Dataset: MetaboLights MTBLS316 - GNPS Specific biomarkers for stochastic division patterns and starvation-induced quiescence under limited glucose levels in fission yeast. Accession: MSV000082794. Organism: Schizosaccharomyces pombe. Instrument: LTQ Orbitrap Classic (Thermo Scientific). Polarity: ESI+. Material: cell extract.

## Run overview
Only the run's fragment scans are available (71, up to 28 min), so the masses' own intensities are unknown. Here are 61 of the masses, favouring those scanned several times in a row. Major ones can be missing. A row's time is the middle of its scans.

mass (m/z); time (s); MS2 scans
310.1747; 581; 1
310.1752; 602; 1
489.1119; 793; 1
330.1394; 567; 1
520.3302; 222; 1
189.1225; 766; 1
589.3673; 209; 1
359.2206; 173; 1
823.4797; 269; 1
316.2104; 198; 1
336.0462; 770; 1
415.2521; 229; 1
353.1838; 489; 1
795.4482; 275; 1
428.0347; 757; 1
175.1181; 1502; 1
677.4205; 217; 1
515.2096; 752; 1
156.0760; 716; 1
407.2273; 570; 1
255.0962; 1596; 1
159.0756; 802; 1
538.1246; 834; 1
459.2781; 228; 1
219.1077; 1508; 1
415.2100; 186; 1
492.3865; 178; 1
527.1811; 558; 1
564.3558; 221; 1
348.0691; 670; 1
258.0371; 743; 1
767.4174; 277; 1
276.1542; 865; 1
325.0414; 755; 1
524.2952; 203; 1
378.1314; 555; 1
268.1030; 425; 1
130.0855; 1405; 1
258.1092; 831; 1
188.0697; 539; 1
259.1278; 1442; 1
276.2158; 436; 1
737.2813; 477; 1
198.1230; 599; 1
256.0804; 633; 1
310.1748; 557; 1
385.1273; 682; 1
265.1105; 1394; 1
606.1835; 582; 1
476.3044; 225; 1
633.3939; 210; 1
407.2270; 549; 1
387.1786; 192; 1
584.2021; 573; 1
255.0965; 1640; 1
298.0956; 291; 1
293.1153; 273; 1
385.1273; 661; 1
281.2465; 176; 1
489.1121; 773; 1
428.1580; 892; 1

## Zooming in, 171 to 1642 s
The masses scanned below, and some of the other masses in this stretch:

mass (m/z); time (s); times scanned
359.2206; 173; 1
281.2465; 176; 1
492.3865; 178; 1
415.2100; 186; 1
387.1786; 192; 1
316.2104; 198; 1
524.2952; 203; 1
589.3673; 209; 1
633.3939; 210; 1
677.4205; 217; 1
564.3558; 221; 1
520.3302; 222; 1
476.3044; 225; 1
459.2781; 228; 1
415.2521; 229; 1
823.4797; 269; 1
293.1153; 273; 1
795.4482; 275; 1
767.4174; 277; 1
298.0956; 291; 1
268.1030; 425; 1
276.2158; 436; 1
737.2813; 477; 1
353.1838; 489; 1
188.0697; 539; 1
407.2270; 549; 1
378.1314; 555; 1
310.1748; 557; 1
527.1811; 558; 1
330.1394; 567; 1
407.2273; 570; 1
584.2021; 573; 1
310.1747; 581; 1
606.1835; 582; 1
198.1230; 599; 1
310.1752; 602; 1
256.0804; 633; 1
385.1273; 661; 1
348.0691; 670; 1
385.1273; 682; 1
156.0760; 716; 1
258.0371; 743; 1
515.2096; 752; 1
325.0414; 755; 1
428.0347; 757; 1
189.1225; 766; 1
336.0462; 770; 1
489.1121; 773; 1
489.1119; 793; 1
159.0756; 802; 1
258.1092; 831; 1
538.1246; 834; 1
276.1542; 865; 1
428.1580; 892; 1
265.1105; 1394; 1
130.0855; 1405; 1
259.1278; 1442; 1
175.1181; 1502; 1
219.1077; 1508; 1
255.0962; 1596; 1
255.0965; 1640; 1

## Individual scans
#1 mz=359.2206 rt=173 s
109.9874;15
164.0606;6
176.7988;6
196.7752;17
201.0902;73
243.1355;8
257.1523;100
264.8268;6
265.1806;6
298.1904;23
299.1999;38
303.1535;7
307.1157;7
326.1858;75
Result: Ion C22H31O4+, likely [M+H]+ of C22H30O4; structure open.
Peak assignments: 201.0902 = C13H13O2+ (C9H18O2 lost) | 243.1355 = C16H19O2+ (C6H12O2 lost) | 257.1523 = C17H21O2+ (C5H10O2 lost) | 265.1806 = C16H25O3+ (C6H6O lost) | 298.1904 = C20H26O2+• | 299.1999 = C20H27O2+ (C2H4O2 lost) | 326.1858 = C21H26O3+•
Ranked candidates for C22H30O4 [M+H]+: CCCC(CC(=O)O)c1c2c(cc3c1OC(C)C(C)C3)C=CC(C)(C)O2 (in silico), p=0.05 | CC(=O)OC1CC(C)(C)C2CC(=O)c3cc(C(C)C)c(O)cc3C2(C)C1, p=0.05 | COC(=O)C1(C)CCCC2(C)c3ccc(C(C)C)c(OC)c3C(=O)CC12, p=0.05 | other, p=0.85

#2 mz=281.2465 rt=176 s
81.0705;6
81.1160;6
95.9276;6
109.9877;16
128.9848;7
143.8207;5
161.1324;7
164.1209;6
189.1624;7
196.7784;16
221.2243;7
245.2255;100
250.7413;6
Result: Ion C18H33O2+, likely [M+H]+ of C18H32O2; structure open.
Peak assignments: 81.0705 = C6H9+ | 221.2243 = C16H29+ (C2H4O2 lost) | 245.2255 = C18H29+ (2 H2O lost)
Ranked candidates: rosaprostol, CCCCCCC1CCC(O)C1CCCCCCC(=O)O as [M+H-H2O]+, p=0.15 | 13-hexyl-1-oxacyclotridec-10-en-2-one, CCCCCCC1CC=CCCCCCCCC(=O)O1 as [M+H]+, p=0.08 | 12-heptyl-1-oxacyclododec-10-en-2-one, CCCCCCCC1C=CCCCCCCCC(=O)O1 as [M+H]+, p=0.05 | other, p=0.72

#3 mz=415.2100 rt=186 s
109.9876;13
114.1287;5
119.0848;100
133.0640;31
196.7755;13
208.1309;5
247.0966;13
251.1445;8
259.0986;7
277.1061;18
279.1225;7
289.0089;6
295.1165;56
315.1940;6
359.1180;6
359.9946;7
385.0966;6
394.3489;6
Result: Ion C24H31O6+, likely [M+H]+ of C24H30O6; structure open.
Peak assignments: 119.0848 = C9H11+ | 133.0640 = C9H9O+ | 247.0966 = C14H15O4+ (C10H16O2 lost) | 277.1061 = C15H17O5+ (C9H14O lost) | 279.1225 = C15H19O5+ (C9H12O lost) | 295.1165 = C15H19O6+ (C9H12 lost) | 315.1940 = C20H27O3+ (C4H4O3 lost)

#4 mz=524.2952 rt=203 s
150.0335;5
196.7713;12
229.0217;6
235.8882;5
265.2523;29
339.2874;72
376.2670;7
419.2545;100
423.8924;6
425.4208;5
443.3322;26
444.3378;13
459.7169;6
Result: Composition C24H47NO9P+; not identified further. Class: Glycerophospholipids.
Peak assignments: 265.2523 = C18H33O+ | 339.2874 = C21H39O3+ (C3H8NO6P lost) | 376.2670 = C19H38NO6+ (C5H9O3P lost) | 419.2545 = C21H40O6P+ (C3H7NO3 lost)

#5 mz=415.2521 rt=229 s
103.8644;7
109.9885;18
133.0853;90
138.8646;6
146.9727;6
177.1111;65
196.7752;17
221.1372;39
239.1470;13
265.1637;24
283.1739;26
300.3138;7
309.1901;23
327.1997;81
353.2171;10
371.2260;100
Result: C18H38O10, [M+H]+: Nonaethylene glycol or an isomer (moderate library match). OCCOCCOCCOCCOCCOCCOCCOCCOCCO. Class: Organic oxygen compounds > Organooxygen compounds.
Peak assignments: 133.0853 = C6H13O3+ | 177.1111 = C8H17O4+ | 221.1372 = C10H21O5+ (C8H18O5 lost) | 239.1470 = C10H23O6+ (C8H16O4 lost) | 265.1637 = C12H25O6+ (C6H14O4 lost) | 283.1739 = C12H27O7+ (C6H12O3 lost) | 309.1901 = C14H29O7+ (C4H10O3 lost) | 327.1997 = C14H31O8+ (C4H8O2 lost) | 353.2171 = C16H33O8+ (C2H6O2 lost) | 371.2260 = C16H35O9+ (C2H4O lost)

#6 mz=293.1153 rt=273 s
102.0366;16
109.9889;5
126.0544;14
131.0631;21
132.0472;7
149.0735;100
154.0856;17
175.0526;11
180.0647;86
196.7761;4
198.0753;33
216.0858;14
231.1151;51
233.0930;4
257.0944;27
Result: Precursor loses 2 H2O to 257.0944, C6H10O5 to 131.0631. Tentative formulas, best first: C11H21N2O5S+, score 0.23. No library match.

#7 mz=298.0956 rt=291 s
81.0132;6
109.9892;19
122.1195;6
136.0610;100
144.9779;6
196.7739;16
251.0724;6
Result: Ion C11H16N5O3S+, likely [M+H]+ of C11H15N5O3S; structure open.
Peak assignments: 109.9892 = CH4NO3S+ (C10H12N4 lost) | 136.0610 = C5H6N5+ (C6H10O3S lost)
Ranked candidates for C11H15N5O3S [M+H]+: 5'-methylthioadenosine, CSCC1OC(n2cnc3c(N)ncnc32)C(O)C1O, p=0.35 | other, p=0.65

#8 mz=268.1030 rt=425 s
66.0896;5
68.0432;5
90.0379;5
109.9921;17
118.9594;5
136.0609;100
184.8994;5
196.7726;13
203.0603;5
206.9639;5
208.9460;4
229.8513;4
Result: Ion C10H14N5O4+, likely [M+H]+ of C10H13N5O4; structure open.
Peak assignments: 136.0609 = C5H6N5+ (C5H8O4 lost)
Ranked candidates for C10H13N5O4 [M+H]+: Adenosine, Nc1ncnc2c1ncn2C1OC(CO)C(O)C1O, p=0.15 | 2-(hydroxymethyl)-5-(2-imino-1H-purin-9-yl)oxolane-3,4-diol, N=c1nc2c(c[nH]1)ncn2C1OC(CO)C(O)C1O, p=0.06 | other, p=0.79

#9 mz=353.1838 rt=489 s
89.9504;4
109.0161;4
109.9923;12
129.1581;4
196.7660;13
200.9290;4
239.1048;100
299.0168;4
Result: Ion formula probably C21H25N2O3+.
Peak assignments: 239.1048 = C16H15O2+ (C5H10N2O lost)

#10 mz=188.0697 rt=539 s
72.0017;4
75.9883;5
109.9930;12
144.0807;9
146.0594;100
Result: Ion formula probably C11H10NO2+.
Peak assignments: 144.0807 = C10H10N+ (CO2 lost) | 146.0594 = C9H8NO+ (C2H2O lost)

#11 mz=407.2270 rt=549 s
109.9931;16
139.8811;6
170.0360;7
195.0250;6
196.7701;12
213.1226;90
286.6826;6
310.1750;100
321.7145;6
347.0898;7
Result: Ion C20H31N4O5+, likely [M+H]+ of C20H30N4O5; structure open.
Peak assignments: 213.1226 = C10H17N2O3+ (C10H14N2O2 lost) | 310.1750 = C15H24N3O4+ (C5H7NO lost)
Ranked candidates for C20H30N4O5 [M+H]+: O=C(O)C1CCCN1C(=O)C1CCCN1C(=O)C1CCCN1C(=O)C1CCCN1 (in silico), p=0.18 | O=C(OC(=O)C1CCCN1C(=O)C1CCCN1)C1CCCN1C(=O)C1CCCN1, p=0.05 | other, p=0.77

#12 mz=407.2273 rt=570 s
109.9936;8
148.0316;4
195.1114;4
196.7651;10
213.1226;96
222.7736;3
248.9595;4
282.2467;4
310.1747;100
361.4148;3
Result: Ion C20H31N4O5+, likely [M+H]+ of C20H30N4O5; structure open.
Peak assignments: 195.1114 = C10H15N2O2+ | 213.1226 = C10H17N2O3+ (C10H14N2O2 lost) | 310.1747 = C15H24N3O4+ (C5H7NO lost)
Ranked candidates for C20H30N4O5 [M+H]+: O=C(O)C1CCCN1C(=O)C1CCCN1C(=O)C1CCCN1C(=O)C1CCCN1 (in silico), p=0.18 | O=C(OC(=O)C1CCCN1C(=O)C1CCCN1)C1CCCN1C(=O)C1CCCN1, p=0.05 | other, p=0.77

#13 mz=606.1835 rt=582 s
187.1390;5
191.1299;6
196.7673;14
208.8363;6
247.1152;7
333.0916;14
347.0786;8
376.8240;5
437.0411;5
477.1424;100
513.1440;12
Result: Precursor loses C5H7NO3 to 477.1424. Tentative formulas, best first: C32H29N3NaO8+, score 0.13. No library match.

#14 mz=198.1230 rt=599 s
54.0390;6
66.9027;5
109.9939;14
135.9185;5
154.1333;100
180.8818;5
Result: Ion C9H16N3O2+, likely [M+H]+ of C9H15N3O2; structure open.
Peak assignments: 154.1333 = C8H16N3+ (CO2 lost)

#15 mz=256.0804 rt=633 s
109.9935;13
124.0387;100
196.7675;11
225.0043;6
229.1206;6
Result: Composition C11H14NO6+; not identified further.
Peak assignments: 124.0387 = C6H6NO2+ (C5H8O4 lost)
Ranked candidates for C11H13NO6 [M+H]+: ribosylnicotinic acid, O=C([O-])c1ccc[n+](C2OC(CO)C(O)C2O)c1, p=0.30 | O=C(OC1OC(CO)C(O)C1O)c1cccnc1, p=0.06 | O=C([O-])c1ccc[n+](C2OCC(O)C(O)C2O)c1, p=0.05 | other, p=0.59

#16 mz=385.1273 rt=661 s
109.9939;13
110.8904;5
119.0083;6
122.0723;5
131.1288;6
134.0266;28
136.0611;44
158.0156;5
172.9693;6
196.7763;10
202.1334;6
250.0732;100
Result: Likely S-adenosylhomocysteine, Nc1ncnc2c1ncn2C1OC(CSCCC(N)C(=O)O)C(O)C1O (C14H20N6O5S, [M+H]+).
Peak assignments: 109.9939 = C4H2N2S+• | 119.0083 = C2H3N2O4+ | 131.1288 = C5H15N4+ | 134.0266 = C4H8NO2S+ | 136.0611 = C5H6N5+ protonated adenine | 202.1334 = C12H16N3+ (C2H5N3O5S lost)
Ranked candidates for C14H20N6O5S [M+H]+: S-adenosylhomocysteine, Nc1ncnc2c1ncn2C1OC(CSCCC(N)C(=O)O)C(O)C1O, p=0.75 | other, p=0.25

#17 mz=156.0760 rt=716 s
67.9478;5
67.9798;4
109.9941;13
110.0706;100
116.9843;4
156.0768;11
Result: Ion C6H10N3O2+, likely [M+H]+ of C6H9N3O2; structure open.
Peak assignments: 110.0706 = C5H8N3+ (CH2O2 lost) | 156.0768 = C6H10N3O2+ (precursor)
Ranked candidates for C6H9N3O2 [M+H]+: histidine, NC(Cc1c[nH]cn1)C(=O)O, p=0.41 | 3-(1-Pyrazolyl)-alanine, NC(Cn1cccn1)C(=O)O, p=0.05 | Cc1ncc(N)n1CC(=O)O (in silico), p=0.05 | other, p=0.49

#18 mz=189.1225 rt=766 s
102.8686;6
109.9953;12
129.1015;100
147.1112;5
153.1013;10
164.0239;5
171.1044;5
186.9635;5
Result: Ion C8H17N2O3+, likely [M+H]+ of C8H16N2O3; structure open.
Peak assignments: 129.1015 = C6H13N2O+ (C2H4O2 lost) | 147.1112 = C6H15N2O2+ (C2H2O lost) | 153.1013 = C8H13N2O+ (2 H2O lost)
Ranked candidates for C8H16N2O3 [M+H]+: N-alpha-acetyllysine, CC(=O)NC(CCCCN)C(=O)O, p=0.16 | other, p=0.84

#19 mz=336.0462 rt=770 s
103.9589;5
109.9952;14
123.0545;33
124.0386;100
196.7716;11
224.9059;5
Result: Tentatively nicotinate mononucleotide, O=C([O-])c1ccc[n+](C2OC(COP(=O)(O)O)C(O)C2O)c1 (C11H14NO9P, [M+H]+).
Peak assignments: 124.0386 = C6H6NO2+
Ranked candidates for C11H14NO9P [M+H]+: nicotinate mononucleotide, O=C([O-])c1ccc[n+](C2OC(COP(=O)(O)O)C(O)C2O)c1, p=0.59 | other, p=0.41

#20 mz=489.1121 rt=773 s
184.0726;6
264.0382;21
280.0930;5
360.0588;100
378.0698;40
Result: Citicoline, C14H26N4O11P2, [M+H]+, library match (level 2). SMILES C[N+](C)(C)CCOP(=O)(O)OP(=O)([O-])OCC1OC(n2ccc(=N)nc2O)C(O)C1O. (Nucleosides, nucleotides, and analogues > Pyrimidine nucleotides).
Peak assignments: 184.0726 = C5H15NO4P+ phosphocholine head group

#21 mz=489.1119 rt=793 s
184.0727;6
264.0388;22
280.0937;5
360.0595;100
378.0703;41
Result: [M+H]+ of Citicoline (C14H26N4O11P2); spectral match. C[N+](C)(C)CCOP(=O)(O)OP(=O)([O-])OCC1OC(n2ccc(=N)nc2O)C(O)C1O.
Peak assignments: 184.0727 = C5H15NO4P+ phosphocholine head group | 280.0937 = C10H19NO6P+

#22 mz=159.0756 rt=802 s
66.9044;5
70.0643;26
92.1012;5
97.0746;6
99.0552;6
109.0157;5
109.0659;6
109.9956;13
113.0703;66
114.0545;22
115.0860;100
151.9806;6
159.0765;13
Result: Ion C6H11N2O3+, likely [M+H]+ of C6H10N2O3; structure open.
Peak assignments: 70.0643 = C4H8N+ (C2H3NO3 lost) | 97.0746 = C5H9N2+ (CH2O3 lost) | 99.0552 = C4H7N2O+ (C2H4O2 lost) | 113.0703 = C5H9N2O+ (CH2O2 lost) | 114.0545 = C5H8NO2+ (CH3NO lost) | 115.0860 = C5H11N2O+ (CO2 lost) | 159.0765 = C6H11N2O3+ (precursor)
Ranked candidates for C6H10N2O3 [M+H]+: 3-amino-2-oxopiperidine-1-carboxylic acid, NC1CCCN(C(=O)O)C1=O, p=0.09 | 2-oxo-1,3-diazepane-4-carboxylic acid, O=C1NCCCC(C(=O)O)N1, p=0.05 | other, p=0.86

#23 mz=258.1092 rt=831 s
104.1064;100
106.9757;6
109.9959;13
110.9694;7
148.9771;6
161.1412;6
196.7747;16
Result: Ion formula probably C8H21NO6P+. Class: Glycerophospholipids.
Peak assignments: 104.1064 = C5H14NO+ (C3H7O5P lost)

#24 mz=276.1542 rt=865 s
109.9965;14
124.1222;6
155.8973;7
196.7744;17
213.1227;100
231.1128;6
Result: Ion formula probably C11H22N3O5+. Class: Carboxylic acids and derivatives.
Peak assignments: 213.1227 = C10H17N2O3+ (CH5NO2 lost)
Ranked candidates for C11H21N3O5 [M+H]+: NC(CCCCNC(=O)CCC(N)C(=O)O)C(=O)O, p=0.12 | other, p=0.88

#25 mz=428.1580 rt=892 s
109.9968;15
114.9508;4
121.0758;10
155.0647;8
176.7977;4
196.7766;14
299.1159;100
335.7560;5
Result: Precursor loses C5H7NO3 to 299.1159. Small ions: 121.0758 C7H9N2+. No confident formula. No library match.

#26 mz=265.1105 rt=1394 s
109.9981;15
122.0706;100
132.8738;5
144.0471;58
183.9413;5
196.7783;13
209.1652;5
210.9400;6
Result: Composition C12H17N4OS+; not identified further.
Peak assignments: 122.0706 = C6H8N3+ (C6H9NOS lost) | 144.0471 = C6H10NOS+ (C6H7N3 lost)

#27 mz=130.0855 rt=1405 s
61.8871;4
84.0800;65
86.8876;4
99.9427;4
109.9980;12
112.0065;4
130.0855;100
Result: Ion C6H12NO2+, likely [M+H]+ of C6H11NO2; structure open.
Peak assignments: 84.0800 = C5H10N+ (CH2O2 lost) | 130.0855 = C6H12NO2+ (precursor)

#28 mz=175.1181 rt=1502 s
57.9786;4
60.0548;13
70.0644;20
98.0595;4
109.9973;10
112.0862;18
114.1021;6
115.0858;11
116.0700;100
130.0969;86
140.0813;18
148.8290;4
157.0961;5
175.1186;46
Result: Tentative: Arginine (C6H14N4O2, [M+H]+), N=C(N)NCCCC(N)C(=O)O, or a close isomer. Belongs to Organic acids and derivatives > Carboxylic acids and derivatives.
Peak assignments: 70.0644 = C4H8N+ (C2H7N3O2 lost) | 112.0862 = C5H10N3+ (CH5NO2 lost) | 116.0700 = C5H10NO2+ (CH5N3 lost) | 130.0969 = C5H12N3O+ (CH3NO lost) | 175.1186 = C6H15N4O2+ (precursor)

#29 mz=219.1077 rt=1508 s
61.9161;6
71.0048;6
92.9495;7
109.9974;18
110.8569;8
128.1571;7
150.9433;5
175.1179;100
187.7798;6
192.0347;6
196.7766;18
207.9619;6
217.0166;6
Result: Precursor loses CO2 to 175.1179. Tentative formulas, best first: C7H15N4O4+, score 0.08. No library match.

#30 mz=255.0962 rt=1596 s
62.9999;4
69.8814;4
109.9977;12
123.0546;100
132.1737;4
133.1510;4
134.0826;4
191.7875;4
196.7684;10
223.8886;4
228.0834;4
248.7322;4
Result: Precursor loses C5H8O4 to 123.0546. Tentative formulas, best first: C11H15N2O5+, score 0.17. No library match.

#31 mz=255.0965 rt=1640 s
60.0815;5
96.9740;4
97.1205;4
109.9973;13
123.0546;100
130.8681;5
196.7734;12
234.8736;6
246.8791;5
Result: Composition C11H15N2O5+; not identified further.
Peak assignments: 60.0815 = C3H10N+ (C8H5NO5 lost) | 123.0546 = C6H7N2O+ (C5H8O4 lost)

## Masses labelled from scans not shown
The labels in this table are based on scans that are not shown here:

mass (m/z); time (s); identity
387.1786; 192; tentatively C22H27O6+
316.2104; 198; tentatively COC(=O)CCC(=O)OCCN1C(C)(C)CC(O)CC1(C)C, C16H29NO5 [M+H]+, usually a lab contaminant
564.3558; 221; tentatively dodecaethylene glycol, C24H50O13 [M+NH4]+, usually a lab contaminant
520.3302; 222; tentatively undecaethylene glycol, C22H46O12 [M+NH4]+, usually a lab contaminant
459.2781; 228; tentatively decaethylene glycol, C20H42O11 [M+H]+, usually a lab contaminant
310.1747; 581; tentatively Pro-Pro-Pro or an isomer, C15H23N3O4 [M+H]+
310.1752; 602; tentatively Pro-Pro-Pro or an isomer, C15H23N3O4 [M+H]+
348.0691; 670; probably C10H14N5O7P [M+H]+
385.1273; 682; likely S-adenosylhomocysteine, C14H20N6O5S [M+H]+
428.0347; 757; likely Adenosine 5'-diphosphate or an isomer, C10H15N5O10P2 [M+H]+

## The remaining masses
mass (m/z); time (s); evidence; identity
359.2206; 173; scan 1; probably C22H30O4 [M+H]+
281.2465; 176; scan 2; probably C18H32O2 [M+H]+
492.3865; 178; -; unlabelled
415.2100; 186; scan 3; probably C24H30O6 [M+H]+
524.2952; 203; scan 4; C24H47NO9P+
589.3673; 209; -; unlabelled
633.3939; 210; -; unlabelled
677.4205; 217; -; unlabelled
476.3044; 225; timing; probably [M+NH4]+ of the molecule that gives 459.2781 (tentatively decaethylene glycol), usually a lab contaminant
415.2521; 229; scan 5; tentatively Nonaethylene glycol or an isomer, C18H38O10 [M+H]+, usually a lab contaminant
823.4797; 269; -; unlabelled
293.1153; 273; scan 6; unlabelled
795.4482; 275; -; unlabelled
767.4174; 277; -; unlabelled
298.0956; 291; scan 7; probably C11H15N5O3S [M+H]+
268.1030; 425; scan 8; probably C10H13N5O4 [M+H]+
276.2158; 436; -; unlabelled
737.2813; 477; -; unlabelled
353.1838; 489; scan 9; tentatively C21H25N2O3+
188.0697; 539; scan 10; tentatively C11H10NO2+
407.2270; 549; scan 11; probably C20H30N4O5 [M+H]+
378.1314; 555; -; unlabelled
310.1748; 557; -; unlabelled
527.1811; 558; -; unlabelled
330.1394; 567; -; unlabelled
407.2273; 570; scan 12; probably C20H30N4O5 [M+H]+
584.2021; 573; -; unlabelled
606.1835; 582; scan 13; unlabelled
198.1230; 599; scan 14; probably C9H15N3O2 [M+H]+
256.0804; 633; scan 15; C11H14NO6+
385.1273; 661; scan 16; likely S-adenosylhomocysteine, C14H20N6O5S [M+H]+
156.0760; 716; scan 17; probably C6H9N3O2 [M+H]+
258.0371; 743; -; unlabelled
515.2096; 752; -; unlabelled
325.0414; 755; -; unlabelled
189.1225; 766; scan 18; probably C8H16N2O3 [M+H]+
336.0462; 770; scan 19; tentatively nicotinate mononucleotide, C11H14NO9P [M+H]+
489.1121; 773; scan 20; putatively Citicoline, C14H26N4O11P2 [M+H]+
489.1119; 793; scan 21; putatively Citicoline, C14H26N4O11P2 [M+H]+
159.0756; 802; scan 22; probably C6H10N2O3 [M+H]+
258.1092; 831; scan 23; tentatively C8H21NO6P+
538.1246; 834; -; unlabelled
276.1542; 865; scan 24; tentatively C11H22N3O5+
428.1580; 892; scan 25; unlabelled
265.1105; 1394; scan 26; C12H17N4OS+
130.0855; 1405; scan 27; probably C6H11NO2 [M+H]+
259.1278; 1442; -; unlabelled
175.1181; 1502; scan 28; tentatively Arginine or an isomer, C6H14N4O2 [M+H]+
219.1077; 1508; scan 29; unlabelled
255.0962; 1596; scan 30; unlabelled
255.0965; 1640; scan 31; C11H15N2O5+

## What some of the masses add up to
- At 228 s, 2 masses probably come from one molecule, tentatively decaethylene glycol (C20H42O11), usually a lab contaminant: 459.2781 [M+H]+ and 476.3044 [M+NH4]+.